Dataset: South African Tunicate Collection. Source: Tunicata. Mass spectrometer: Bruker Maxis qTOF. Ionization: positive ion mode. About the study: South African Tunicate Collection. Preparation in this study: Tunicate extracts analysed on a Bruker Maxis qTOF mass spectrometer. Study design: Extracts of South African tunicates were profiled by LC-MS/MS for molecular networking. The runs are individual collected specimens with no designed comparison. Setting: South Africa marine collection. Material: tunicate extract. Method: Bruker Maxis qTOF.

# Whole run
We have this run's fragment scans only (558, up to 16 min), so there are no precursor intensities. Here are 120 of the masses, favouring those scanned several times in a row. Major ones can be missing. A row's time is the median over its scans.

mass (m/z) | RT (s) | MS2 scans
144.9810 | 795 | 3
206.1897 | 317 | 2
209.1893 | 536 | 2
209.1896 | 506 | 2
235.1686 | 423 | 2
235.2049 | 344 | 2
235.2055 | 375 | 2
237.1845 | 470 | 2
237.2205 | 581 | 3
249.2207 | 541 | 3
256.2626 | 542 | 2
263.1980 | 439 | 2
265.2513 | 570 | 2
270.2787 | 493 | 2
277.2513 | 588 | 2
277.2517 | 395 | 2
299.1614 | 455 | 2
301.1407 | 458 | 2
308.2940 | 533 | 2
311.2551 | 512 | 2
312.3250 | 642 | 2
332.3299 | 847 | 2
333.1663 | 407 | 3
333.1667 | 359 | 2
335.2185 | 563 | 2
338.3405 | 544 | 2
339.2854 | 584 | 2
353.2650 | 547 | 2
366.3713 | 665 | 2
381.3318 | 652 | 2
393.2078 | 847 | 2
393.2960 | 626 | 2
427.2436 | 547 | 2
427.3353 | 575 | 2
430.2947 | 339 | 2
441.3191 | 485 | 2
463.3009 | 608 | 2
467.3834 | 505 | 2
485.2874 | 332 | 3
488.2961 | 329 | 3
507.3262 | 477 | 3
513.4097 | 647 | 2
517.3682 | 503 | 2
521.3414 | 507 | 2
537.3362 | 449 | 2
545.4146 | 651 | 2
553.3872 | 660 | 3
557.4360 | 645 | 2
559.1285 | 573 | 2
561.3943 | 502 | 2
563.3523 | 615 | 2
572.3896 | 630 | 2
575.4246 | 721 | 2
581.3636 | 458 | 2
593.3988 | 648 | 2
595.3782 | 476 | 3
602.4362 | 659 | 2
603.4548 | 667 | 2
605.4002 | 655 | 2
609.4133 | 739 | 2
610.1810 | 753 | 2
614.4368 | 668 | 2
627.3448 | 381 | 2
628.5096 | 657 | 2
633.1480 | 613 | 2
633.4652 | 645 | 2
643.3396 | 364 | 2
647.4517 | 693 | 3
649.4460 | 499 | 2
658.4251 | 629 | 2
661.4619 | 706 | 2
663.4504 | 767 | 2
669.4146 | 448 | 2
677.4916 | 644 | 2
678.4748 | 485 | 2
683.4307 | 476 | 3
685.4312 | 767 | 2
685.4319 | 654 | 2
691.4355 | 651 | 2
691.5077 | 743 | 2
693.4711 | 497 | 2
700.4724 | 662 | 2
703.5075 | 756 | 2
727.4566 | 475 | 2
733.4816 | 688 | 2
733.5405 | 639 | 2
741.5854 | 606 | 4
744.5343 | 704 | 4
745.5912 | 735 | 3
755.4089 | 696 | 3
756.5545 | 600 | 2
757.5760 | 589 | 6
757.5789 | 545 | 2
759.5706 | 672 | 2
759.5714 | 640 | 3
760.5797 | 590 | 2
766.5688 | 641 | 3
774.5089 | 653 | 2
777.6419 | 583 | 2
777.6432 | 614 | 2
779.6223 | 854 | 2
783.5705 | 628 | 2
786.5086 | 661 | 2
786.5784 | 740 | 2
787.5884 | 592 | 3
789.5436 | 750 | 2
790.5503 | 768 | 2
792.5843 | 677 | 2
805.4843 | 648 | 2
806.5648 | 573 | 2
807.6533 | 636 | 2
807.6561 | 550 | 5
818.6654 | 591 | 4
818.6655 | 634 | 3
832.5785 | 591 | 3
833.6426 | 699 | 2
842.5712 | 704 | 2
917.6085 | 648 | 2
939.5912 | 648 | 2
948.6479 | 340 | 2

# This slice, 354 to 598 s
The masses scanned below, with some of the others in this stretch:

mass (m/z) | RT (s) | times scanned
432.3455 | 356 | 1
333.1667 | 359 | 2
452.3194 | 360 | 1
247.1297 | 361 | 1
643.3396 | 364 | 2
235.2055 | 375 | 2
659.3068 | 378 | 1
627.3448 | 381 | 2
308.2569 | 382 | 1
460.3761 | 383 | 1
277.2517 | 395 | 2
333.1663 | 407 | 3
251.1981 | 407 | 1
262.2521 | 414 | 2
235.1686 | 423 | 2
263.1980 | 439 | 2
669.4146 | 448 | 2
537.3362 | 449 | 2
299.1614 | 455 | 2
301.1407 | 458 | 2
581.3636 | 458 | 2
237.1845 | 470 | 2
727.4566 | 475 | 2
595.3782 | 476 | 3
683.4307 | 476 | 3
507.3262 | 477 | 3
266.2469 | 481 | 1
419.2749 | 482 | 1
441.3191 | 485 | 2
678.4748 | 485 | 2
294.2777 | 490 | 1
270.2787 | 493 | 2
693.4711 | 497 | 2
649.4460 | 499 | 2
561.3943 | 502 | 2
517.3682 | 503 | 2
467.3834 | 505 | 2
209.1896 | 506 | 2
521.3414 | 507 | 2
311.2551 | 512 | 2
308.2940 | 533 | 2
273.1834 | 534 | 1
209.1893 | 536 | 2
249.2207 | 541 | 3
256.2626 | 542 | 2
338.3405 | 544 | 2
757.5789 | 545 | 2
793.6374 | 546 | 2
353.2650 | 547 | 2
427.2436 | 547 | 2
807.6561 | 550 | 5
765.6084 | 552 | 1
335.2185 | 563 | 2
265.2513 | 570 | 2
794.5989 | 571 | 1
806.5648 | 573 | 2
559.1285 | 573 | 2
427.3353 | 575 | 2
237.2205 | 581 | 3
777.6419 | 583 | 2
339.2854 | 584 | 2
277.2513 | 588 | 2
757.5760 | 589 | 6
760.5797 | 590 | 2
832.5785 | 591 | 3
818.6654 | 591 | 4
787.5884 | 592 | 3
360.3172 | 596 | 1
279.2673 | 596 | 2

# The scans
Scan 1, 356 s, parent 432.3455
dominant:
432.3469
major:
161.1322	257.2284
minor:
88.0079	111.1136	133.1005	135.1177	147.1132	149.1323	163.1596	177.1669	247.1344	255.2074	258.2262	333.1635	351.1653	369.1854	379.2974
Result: Ion formula probably C27H46NO3+.

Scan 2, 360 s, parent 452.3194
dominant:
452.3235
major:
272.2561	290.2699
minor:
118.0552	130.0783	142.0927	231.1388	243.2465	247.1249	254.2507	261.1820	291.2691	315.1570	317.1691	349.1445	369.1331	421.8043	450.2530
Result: Neutral losses: C6H10O5 to 290.2699, C6H12O6 to 272.2561.

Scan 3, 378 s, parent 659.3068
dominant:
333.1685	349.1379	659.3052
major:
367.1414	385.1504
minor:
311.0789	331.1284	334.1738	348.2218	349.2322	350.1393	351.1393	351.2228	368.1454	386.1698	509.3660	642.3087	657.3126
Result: Candidate ion formulas, none certain: C37H47N4O3S2+, score 0.11.

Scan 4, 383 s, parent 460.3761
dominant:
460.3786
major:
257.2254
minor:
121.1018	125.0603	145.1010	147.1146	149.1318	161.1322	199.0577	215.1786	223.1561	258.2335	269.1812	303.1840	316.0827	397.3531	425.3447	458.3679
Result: By mass alone: 121.1018 C9H13+. Candidate ion formulas, none certain: C29H50NO3+, score 0.38.

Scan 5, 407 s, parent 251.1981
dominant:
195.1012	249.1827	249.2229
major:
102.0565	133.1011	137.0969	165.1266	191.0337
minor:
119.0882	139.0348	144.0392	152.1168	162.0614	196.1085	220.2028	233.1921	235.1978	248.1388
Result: Unknown.

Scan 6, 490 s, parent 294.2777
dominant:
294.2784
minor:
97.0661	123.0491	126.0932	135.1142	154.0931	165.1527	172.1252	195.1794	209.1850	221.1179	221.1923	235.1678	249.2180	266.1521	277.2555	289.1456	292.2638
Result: Ion formula probably C19H36NO+. This scan alone may not settle the call.

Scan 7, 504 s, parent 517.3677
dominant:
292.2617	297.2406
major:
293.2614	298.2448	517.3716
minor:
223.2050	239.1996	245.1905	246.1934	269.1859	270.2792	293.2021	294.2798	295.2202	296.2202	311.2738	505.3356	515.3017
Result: Candidate ion formulas, none certain: C27H53N2O5S+, score 0.13.

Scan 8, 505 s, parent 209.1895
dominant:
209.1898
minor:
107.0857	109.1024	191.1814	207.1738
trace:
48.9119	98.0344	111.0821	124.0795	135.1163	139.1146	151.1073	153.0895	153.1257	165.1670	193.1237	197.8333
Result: Composition C14H25O+; not identified further.

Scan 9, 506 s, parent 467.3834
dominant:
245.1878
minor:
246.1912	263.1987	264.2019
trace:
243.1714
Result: Ion formula probably C30H52NaO2+.
Fragment ions:
  243.1714 = C15H24NaO+
  245.1878 = C15H26NaO+
  263.1987 = C15H28NaO2+

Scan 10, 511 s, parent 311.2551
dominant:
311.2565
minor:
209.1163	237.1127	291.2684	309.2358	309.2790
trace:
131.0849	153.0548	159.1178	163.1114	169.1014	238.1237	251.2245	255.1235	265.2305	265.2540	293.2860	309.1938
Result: Unknown.

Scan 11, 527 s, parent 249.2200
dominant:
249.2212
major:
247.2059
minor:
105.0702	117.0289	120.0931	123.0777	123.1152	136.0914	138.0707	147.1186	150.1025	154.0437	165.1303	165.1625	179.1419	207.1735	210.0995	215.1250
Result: Ion formula probably C17H29O+. This scan alone may not settle the call.

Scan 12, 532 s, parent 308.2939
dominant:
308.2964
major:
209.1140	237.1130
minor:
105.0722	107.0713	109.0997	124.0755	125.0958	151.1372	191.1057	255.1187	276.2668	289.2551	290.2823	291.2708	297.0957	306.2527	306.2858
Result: Ion formula probably C20H38NO+. This scan alone may not settle the call.

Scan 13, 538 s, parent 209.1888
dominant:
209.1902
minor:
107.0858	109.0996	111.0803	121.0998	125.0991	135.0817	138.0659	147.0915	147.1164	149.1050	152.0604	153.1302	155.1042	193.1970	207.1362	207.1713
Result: Composition C14H25O+; not identified further. This scan alone may not settle the call.

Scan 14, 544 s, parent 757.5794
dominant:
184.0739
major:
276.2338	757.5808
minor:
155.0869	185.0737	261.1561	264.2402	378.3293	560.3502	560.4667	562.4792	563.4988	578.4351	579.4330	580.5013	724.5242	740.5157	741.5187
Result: By mass alone: 155.0869 C12H11+.

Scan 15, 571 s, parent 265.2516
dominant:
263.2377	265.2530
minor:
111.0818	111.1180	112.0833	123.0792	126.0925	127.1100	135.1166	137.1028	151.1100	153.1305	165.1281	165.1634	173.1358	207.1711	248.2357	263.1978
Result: Ion formula probably C18H33O+.

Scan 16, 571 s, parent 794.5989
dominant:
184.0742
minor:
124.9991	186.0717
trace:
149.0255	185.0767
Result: Probably PC O-38:5, C46H84NO7P, as [M+H]+. This scan alone may not settle the call.
Fragment ions:
  124.9991 = C2H6O4P+
  184.0742 = C5H15NO4P+

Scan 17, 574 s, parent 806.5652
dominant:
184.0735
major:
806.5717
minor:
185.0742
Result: Level 3: PC 38:6 | C46H80NO8P | [M+H]+. Sum composition; the individual chains are not resolved.
Fragment ions:
  184.0735 = C5H15NO4P+
  806.5717 = C46H81NO8P+ precursor

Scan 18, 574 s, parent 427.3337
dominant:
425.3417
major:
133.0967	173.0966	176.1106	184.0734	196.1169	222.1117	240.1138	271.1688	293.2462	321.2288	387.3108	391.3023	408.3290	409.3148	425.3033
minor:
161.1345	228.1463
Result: By mass alone: 133.0967 C5H13N2O2+.

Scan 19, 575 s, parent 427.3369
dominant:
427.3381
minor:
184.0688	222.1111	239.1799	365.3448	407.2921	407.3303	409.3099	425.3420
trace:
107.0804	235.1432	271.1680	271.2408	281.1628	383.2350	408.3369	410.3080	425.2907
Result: Neutral losses: HF to 407.3303. By mass alone: 107.0804 C3H11N2O2+.

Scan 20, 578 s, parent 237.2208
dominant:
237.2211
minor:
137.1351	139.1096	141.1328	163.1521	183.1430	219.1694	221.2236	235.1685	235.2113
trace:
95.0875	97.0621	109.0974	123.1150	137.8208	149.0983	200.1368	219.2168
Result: Composition C16H29O+; not identified further. This scan alone may not settle the call.

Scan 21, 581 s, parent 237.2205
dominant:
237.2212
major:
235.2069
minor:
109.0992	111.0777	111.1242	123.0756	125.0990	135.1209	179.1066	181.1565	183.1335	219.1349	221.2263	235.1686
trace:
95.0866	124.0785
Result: Ion C16H29O+, likely [M+H]+ of C16H28O; structure open.

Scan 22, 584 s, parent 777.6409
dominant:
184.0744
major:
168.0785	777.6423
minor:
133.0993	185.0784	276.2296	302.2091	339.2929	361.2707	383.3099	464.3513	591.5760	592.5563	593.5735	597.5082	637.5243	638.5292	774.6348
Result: Probably SM 38:0;O3, C43H89N2O7P, as [M+H]+. This scan alone may not settle the call.
Fragment ions:
  168.0785 = C5H15NO3P+
  184.0744 = C5H15NO4P+
  464.3513 = C24H51NO5P+
  637.5243 = C34H74N2O6P+ (C9H16O lost)
  777.6423 = C43H90N2O7P+ precursor

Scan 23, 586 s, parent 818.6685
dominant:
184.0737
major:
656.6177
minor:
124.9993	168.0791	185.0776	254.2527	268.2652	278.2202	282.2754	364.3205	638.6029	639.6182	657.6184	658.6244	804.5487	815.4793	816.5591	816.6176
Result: Tentatively the lipid PC 38:0 (C46H92NO8P, [M+H]+). This scan alone may not settle the call.
Fragment ions:
  124.9993 = C2H6O4P+
  168.0791 = C5H15NO3P+
  184.0737 = C5H15NO4P+
  268.2652 = C17H34NO+
  364.3205 = C23H42NO2+
  656.6177 = C40H82NO5+ (C6H11O3P lost)
  658.6244 = C40H85NO3P+ (C6H8O5 lost)

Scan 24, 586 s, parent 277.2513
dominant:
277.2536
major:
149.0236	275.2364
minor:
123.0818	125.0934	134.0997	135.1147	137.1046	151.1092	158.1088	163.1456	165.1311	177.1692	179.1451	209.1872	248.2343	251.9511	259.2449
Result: Ion formula probably C19H33O+.

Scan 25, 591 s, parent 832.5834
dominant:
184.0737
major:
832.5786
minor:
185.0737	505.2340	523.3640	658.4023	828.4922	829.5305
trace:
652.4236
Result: phosphatidylcholine; PC 40:7; C48H82NO8P; [M+H]+. Only the total of carbons and double bonds is known.
Fragment ions:
  184.0737 = C5H15NO4P+
  505.2340 = C27H38O7P+
  832.5786 = C48H83NO8P+ precursor

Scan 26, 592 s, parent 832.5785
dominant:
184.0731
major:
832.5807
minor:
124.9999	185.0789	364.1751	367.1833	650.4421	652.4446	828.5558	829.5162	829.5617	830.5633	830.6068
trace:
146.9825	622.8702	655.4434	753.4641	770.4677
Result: Ion C48H83NO8P+, likely [M+H]+ of C48H82NO8P; structure open. Class: Glycerophospholipids. This scan alone may not settle the call.
Fragment ions:
  124.9999 = C2H6O4P+
  184.0731 = C5H15NO4P+
  832.5807 = C48H83NO8P+ precursor

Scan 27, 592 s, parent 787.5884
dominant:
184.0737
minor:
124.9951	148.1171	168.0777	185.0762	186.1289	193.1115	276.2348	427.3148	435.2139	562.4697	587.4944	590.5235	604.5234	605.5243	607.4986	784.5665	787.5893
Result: Ion formula probably C43H84N2O8P+. This scan alone may not settle the call.
Fragment ions:
  168.0777 = C5H15NO3P+
  184.0737 = C5H15NO4P+
  186.1289 = C13H16N+
  276.2348 = C18H30NO+
  435.2139 = C20H36O8P+
  587.4944 = C33H68N2O4P+
  787.5893 = C43H84N2O8P+ precursor

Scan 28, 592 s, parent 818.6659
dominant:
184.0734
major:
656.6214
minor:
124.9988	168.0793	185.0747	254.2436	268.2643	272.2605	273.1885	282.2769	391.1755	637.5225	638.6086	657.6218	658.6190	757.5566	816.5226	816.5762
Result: [M+H]+ of PC 38:0, C46H92NO8P (rule-based lipid annotation). Only the total of carbons and double bonds is known.
Fragment ions:
  124.9988 = C2H6O4P+
  168.0793 = C5H15NO3P+
  184.0734 = C5H15NO4P+
  268.2643 = C17H34NO+
  272.2605 = C16H34NO2+
  637.5225 = C35H74O7P+ (C11H19NO lost)
  638.6086 = C40H80NO4+ (C6H13O4P lost)
  656.6214 = C40H82NO5+ (C6H11O3P lost)

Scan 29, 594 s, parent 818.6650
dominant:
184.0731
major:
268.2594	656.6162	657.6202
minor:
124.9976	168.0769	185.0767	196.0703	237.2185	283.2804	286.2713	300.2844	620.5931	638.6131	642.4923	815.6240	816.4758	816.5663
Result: Probably PC 38:0, C46H92NO8P, as [M+H]+.
Fragment ions:
  184.0731 = C5H15NO4P+
  657.6202 = C44H81O3+

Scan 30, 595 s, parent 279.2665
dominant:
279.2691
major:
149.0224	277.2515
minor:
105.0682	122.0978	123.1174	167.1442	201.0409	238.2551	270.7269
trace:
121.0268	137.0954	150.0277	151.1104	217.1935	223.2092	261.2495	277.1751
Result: Ion formula probably C19H35O+. This scan alone may not settle the call.

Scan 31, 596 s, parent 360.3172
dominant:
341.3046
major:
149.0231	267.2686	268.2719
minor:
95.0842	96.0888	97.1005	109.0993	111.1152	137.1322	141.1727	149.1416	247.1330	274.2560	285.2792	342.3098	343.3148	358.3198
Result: By mass alone: 97.1005 C7H13+.

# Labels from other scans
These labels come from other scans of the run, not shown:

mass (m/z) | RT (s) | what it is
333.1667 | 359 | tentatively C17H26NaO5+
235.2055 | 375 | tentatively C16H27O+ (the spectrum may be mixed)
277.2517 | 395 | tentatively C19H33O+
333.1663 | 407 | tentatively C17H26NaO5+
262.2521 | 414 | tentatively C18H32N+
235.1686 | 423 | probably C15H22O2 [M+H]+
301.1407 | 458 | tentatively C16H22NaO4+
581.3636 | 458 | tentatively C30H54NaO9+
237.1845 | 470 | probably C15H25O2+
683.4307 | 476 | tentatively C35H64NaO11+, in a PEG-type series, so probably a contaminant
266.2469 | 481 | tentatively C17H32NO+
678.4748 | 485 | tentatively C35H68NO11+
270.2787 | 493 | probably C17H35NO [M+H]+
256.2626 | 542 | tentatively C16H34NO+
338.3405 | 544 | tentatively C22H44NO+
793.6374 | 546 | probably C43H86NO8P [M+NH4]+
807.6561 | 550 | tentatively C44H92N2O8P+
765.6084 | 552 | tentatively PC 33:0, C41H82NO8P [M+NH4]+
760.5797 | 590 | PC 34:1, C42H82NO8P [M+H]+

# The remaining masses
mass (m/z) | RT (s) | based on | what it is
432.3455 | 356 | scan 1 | tentatively C27H46NO3+
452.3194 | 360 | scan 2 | not assigned
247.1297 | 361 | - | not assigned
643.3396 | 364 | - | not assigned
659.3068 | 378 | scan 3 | not assigned
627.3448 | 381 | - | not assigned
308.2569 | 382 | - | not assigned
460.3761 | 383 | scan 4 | not assigned
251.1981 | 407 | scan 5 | not assigned
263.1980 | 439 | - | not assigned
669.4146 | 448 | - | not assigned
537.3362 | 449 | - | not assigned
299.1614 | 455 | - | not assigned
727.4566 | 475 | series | likely an ethoxylated polymer, in a series 44.026 Da apart in neutral mass
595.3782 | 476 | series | likely an ethoxylated polymer, in a series 44.026 Da apart in neutral mass
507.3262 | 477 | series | likely an ethoxylated polymer, in a series 44.026 Da apart in neutral mass
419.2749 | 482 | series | likely an ethoxylated polymer, in a series 44.026 Da apart in neutral mass
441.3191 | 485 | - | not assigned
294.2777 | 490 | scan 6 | tentatively C19H36NO+
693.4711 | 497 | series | likely an ethoxylated polymer, in a series 44.026 Da apart in neutral mass
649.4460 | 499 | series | likely an ethoxylated polymer, in a series 44.026 Da apart in neutral mass
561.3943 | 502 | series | likely an ethoxylated polymer, in a series 44.026 Da apart in neutral mass
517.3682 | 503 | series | likely an ethoxylated polymer, in a series 44.026 Da apart in neutral mass
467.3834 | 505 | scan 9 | tentatively C30H52NaO2+
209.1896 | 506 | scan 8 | probably C14H25O+
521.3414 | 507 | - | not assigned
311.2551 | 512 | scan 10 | not assigned
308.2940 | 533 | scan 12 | tentatively C20H38NO+
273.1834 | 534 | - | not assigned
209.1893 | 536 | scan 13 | probably C14H25O+
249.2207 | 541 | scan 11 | tentatively C17H29O+
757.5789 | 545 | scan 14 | not assigned
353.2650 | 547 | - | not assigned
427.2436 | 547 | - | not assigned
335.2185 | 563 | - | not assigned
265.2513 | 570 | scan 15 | tentatively C18H33O+
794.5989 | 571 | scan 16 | likely PC O-38:5, C46H84NO7P [M+H]+
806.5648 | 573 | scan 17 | PC 38:6, C46H80NO8P [M+H]+
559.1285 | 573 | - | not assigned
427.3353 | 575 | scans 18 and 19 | not assigned
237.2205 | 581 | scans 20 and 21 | probably C16H28O [M+H]+
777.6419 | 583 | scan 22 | likely SM 38:0;O3, C43H89N2O7P [M+H]+
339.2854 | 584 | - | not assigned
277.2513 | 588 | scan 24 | tentatively C19H33O+
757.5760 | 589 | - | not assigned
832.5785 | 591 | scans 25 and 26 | PC 40:7, C48H82NO8P [M+H]+
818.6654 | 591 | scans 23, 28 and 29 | PC 38:0, C46H92NO8P [M+H]+
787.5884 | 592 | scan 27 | tentatively C43H84N2O8P+
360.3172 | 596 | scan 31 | not assigned
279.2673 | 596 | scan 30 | tentatively C19H35O+